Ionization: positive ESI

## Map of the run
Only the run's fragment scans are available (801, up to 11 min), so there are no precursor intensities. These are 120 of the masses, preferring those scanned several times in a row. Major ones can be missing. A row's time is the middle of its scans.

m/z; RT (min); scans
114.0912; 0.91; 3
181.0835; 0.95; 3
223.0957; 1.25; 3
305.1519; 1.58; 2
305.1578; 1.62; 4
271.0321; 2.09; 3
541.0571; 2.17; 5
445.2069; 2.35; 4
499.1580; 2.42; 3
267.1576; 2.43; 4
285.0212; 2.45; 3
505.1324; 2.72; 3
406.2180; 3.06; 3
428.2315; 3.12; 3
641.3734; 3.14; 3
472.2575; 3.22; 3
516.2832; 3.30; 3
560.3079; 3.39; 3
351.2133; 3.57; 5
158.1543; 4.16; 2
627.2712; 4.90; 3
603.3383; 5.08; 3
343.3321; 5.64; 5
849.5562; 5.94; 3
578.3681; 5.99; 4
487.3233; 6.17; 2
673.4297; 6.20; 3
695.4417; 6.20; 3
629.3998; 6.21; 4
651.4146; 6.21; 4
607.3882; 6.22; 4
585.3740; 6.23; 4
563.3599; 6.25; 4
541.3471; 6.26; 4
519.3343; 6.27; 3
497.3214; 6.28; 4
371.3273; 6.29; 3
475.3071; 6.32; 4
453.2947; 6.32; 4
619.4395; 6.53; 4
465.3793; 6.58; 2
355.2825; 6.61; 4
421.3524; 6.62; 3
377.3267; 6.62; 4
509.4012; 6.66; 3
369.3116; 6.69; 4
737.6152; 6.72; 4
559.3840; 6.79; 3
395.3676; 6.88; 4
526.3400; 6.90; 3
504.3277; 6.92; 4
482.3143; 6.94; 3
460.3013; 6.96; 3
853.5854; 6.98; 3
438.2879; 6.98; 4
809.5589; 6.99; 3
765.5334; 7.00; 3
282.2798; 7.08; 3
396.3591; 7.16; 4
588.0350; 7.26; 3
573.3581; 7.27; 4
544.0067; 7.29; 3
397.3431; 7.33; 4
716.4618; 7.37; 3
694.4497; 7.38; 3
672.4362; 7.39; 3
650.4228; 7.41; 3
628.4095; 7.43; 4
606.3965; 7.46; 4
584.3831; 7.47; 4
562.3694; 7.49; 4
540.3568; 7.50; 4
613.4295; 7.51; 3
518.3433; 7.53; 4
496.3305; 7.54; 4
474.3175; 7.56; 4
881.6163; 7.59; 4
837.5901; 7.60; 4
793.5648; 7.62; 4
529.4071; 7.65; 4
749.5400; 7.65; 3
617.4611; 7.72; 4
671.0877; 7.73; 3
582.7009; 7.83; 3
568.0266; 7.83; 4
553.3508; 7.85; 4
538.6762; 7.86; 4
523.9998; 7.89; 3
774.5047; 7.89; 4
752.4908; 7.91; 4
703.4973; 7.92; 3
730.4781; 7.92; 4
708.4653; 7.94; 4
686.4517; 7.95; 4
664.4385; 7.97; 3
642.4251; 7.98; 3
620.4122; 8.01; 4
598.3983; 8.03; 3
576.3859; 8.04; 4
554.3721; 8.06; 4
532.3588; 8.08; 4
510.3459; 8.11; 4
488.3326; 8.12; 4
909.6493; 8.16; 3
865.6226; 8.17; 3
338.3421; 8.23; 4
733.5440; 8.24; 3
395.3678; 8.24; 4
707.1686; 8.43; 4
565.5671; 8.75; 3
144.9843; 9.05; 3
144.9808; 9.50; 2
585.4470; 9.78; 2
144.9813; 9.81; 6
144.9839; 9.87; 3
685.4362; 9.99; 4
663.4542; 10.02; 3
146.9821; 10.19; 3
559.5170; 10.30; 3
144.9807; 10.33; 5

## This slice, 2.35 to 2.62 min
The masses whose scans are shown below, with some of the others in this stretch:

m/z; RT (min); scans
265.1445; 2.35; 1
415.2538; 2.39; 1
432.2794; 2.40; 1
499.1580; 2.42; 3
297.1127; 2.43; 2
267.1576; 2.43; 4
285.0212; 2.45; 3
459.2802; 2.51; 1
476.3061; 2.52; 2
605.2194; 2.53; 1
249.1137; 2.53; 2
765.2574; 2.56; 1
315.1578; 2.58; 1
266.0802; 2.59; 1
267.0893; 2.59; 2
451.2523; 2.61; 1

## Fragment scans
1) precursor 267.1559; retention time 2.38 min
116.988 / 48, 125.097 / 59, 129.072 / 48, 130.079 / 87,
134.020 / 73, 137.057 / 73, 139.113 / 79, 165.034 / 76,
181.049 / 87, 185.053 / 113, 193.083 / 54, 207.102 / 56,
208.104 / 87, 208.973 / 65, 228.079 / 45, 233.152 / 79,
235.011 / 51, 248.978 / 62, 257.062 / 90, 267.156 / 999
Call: Best ion formula, uncertain: C13H24NaO4+. This scan alone may not settle the call.

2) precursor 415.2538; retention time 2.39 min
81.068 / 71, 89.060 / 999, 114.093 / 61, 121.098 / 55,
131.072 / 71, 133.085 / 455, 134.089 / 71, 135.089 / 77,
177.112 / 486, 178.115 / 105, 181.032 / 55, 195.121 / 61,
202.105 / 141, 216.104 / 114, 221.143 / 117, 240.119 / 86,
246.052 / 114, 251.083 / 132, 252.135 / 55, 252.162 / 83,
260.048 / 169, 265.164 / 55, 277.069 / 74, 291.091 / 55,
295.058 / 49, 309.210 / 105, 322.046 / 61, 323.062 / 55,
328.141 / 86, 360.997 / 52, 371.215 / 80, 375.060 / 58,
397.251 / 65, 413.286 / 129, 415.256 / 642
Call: By mass alone: 133.085 C6H13O3+, 89.060 C4H9O2+. Often a marker: 133.085 (polyethylene glycol unit), 89.060 (polyethylene glycol unit); isomers are possible. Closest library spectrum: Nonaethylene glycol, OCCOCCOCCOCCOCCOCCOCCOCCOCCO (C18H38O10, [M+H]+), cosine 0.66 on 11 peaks; too weak to name it.

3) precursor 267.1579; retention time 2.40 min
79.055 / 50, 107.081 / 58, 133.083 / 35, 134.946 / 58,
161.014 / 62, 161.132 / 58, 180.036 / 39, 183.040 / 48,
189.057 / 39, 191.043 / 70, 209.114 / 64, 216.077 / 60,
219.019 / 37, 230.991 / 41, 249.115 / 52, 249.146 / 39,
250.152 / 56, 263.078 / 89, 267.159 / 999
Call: Losses from the precursor: H2O to 249.146. Best ion formula, uncertain: C15H23O4+. This scan alone may not settle the call.

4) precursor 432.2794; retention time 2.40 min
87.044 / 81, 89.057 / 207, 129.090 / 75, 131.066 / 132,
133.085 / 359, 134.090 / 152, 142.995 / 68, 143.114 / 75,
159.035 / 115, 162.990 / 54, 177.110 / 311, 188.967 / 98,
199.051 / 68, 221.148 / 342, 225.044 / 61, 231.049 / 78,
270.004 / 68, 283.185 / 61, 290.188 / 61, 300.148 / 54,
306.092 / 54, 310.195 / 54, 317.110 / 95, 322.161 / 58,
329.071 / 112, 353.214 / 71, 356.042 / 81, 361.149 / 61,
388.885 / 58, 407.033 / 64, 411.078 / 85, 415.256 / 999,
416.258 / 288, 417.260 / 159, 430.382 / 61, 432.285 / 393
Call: Best ion formula, uncertain: C18H42NO10+. This spectrum alone may not be enough to confirm it.

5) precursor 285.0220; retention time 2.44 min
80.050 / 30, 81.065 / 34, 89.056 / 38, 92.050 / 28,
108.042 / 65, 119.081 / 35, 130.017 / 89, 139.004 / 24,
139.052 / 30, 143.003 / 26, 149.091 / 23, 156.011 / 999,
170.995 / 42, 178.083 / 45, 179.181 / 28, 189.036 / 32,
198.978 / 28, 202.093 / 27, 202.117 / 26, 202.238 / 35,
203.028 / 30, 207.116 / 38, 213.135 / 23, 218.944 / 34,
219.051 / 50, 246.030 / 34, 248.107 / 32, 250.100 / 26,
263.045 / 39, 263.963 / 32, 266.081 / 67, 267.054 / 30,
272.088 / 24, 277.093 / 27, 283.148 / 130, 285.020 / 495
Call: [M+H]+ of C10H9ClN4O2S; best candidate, uncertain: Sulfachloropyridazine, Nc1ccc(S(=O)(=O)Nc2ccc(Cl)nn2)cc1. This scan alone may not settle the call.
Structure candidates for C10H9ClN4O2S [M+H]+, most likely first: Sulfachloropyridazine, Nc1ccc(S(=O)(=O)Nc2ccc(Cl)nn2)cc1: 0.53 | Sulfaclozine, Nc1ccc(S(=O)(=O)Nc2cncc(Cl)n2)cc1: 0.32 | none of these: 0.15

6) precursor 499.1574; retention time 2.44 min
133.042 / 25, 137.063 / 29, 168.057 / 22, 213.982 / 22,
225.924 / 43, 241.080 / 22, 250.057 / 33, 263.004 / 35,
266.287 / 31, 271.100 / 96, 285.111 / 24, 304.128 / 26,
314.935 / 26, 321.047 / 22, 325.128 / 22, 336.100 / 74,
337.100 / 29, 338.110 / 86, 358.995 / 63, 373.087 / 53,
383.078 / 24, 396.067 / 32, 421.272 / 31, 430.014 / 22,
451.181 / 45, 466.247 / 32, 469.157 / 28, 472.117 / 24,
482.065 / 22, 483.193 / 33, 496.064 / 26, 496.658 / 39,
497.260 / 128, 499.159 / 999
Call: Best ion formula, uncertain: C21H32KO11+. This ion alone may not settle the call.

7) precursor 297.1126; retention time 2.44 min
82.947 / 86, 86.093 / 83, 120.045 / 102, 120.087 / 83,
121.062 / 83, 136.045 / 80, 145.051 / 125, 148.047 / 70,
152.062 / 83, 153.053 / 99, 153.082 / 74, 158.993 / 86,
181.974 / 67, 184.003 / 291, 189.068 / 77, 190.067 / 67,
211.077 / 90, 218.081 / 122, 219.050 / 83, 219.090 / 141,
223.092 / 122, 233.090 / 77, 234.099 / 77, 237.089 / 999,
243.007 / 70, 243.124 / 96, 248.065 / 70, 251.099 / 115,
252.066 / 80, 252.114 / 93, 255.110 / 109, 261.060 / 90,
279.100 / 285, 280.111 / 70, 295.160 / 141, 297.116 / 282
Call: Best ion formula, uncertain: C18H17O4+.

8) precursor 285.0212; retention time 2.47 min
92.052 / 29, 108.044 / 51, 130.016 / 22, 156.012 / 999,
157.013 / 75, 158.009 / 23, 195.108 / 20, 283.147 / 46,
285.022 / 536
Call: Likely Sulfachloropyridazine, Nc1ccc(S(=O)(=O)Nc2ccc(Cl)nn2)cc1 (C10H9ClN4O2S, [M+H]+).
Structure candidates for C10H9ClN4O2S [M+H]+, most likely first: Sulfachloropyridazine, Nc1ccc(S(=O)(=O)Nc2ccc(Cl)nn2)cc1: 0.76 | Sulfaclozine, Nc1ccc(S(=O)(=O)Nc2cncc(Cl)n2)cc1: 0.15 | none of these: 0.09

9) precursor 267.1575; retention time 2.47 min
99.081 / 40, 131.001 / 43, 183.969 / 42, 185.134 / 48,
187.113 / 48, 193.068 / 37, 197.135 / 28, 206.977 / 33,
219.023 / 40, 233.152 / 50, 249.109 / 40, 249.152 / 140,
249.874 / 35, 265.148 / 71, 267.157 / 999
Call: Best ion formula, uncertain: C13H24NaO4+. This scan alone may not settle the call.

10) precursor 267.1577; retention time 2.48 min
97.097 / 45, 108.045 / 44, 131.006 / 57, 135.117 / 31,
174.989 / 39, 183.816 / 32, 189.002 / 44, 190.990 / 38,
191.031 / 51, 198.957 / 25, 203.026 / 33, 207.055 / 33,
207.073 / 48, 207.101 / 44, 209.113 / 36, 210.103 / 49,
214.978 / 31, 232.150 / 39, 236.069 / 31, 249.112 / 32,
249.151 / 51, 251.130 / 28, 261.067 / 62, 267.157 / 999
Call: Best ion formula, uncertain: C13H24NaO4+. This scan alone may not settle the call.

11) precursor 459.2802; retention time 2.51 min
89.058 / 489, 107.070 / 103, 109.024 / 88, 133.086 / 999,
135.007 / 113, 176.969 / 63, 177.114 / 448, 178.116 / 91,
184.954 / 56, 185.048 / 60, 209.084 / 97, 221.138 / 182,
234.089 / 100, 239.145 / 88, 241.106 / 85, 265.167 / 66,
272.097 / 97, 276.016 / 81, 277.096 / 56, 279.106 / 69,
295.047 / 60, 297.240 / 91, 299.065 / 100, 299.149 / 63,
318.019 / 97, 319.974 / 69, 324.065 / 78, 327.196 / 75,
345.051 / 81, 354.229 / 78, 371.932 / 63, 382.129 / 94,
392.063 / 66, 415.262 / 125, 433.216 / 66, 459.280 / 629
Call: Likely decaethylene glycol, OCCOCCOCCOCCOCCOCCOCCOCCOCCOCCO (C20H42O11, [M+H]+). Class: Organooxygen compounds.
Structure candidates for C20H42O11 [M+H]+, most likely first: decaethylene glycol, OCCOCCOCCOCCOCCOCCOCCOCCOCCOCCO: 0.79 | none of these: 0.21

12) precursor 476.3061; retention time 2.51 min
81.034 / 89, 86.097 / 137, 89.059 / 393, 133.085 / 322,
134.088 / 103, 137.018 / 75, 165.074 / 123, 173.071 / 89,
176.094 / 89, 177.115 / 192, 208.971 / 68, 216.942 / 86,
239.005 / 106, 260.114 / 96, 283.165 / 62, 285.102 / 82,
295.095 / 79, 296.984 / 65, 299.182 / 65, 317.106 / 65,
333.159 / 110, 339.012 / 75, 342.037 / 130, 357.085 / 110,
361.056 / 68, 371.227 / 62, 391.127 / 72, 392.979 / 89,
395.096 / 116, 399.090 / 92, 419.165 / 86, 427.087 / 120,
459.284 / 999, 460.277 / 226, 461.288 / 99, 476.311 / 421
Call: Comes out with scan 11, and together they fit one molecule, C20H42O11, as [M+H]+ there and [M+NH4]+ here. The ion is then C20H46NO11+.

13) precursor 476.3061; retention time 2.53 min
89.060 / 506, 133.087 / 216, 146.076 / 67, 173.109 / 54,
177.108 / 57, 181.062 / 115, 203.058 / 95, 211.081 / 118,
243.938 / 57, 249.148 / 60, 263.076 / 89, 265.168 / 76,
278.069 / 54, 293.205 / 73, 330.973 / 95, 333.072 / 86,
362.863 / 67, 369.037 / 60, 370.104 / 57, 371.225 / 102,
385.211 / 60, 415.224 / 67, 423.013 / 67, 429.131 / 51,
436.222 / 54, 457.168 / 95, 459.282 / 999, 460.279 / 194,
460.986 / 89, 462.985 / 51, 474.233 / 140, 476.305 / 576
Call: Elutes with scan 11, and together they fit one molecule, C20H42O11, as [M+H]+ there and [M+NH4]+ here. So this ion is probably C20H46NO11+.

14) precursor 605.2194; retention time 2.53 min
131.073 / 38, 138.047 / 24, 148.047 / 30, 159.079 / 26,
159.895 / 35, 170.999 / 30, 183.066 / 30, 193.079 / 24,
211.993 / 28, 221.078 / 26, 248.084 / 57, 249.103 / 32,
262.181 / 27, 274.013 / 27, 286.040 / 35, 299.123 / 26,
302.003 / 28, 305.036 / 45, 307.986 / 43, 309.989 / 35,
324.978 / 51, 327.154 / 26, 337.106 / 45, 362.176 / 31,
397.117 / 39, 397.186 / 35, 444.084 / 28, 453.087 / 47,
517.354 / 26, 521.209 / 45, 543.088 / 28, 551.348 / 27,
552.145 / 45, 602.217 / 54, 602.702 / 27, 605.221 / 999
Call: Best ion formula, uncertain: C28H38NaO13+. This scan alone may not settle the call.

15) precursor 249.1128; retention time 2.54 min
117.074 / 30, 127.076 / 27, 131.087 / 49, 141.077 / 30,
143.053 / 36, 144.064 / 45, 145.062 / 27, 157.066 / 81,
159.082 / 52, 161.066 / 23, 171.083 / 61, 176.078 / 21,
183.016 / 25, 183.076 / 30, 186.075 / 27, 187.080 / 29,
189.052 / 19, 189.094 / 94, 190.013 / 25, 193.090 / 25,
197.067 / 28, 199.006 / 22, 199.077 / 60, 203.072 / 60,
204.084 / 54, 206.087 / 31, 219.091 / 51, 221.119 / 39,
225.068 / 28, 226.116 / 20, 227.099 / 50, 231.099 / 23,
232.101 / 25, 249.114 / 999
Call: Losses from the precursor: CO to 221.119, C2H6O to 203.072.

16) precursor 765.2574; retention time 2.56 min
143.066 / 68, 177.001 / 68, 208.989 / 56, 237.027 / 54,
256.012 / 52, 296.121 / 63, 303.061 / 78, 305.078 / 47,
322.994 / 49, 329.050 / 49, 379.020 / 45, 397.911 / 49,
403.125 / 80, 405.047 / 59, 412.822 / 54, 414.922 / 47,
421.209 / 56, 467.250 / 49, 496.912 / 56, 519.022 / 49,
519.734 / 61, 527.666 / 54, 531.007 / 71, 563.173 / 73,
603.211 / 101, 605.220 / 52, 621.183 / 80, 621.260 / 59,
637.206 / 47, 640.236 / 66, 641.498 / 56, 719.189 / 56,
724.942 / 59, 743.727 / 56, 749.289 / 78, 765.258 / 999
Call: Ion formula C34H46NaO18+; adduct and structure open. This scan alone may not settle the call.

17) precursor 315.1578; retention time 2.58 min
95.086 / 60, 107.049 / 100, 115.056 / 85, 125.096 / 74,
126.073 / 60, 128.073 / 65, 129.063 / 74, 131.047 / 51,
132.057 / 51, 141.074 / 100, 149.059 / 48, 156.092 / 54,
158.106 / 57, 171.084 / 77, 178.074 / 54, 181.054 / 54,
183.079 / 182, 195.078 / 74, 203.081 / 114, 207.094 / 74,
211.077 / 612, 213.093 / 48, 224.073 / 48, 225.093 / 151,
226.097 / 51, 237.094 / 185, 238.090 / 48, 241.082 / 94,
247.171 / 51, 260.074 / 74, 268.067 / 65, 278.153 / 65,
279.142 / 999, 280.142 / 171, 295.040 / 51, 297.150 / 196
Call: Best ion formula, uncertain: C19H23O4+. This scan alone may not settle the call. Some main peaks are unassigned, so the spectrum may be mixed.

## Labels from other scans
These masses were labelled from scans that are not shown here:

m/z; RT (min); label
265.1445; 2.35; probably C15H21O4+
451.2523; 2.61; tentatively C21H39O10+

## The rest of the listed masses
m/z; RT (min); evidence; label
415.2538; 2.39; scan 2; unknown
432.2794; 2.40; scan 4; tentatively C18H42NO10+
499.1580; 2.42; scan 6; tentatively C21H32KO11+
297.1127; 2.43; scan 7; tentatively C18H17O4+
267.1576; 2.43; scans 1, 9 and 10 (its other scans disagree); tentatively C13H24NaO4+
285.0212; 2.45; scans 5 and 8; likely Sulfachloropyridazine, C10H9ClN4O2S [M+H]+, often an added standard
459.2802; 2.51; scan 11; likely decaethylene glycol, C20H42O11 [M+H]+, usually a lab contaminant
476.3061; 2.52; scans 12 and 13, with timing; probably [M+NH4]+ of the molecule that gives 459.2802 (likely decaethylene glycol), usually a lab contaminant
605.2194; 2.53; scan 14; tentatively C28H38NaO13+
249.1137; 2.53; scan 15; unknown
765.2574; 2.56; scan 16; probably C34H46NaO18+
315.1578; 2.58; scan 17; tentatively C19H23O4+ (the spectrum may be mixed)
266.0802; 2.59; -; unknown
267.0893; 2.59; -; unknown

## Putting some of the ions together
- At 2.51 min, 2 masses probably come from one molecule, likely decaethylene glycol (C20H42O11), usually a lab contaminant: 459.2802 [M+H]+ and 476.3061 [M+NH4]+.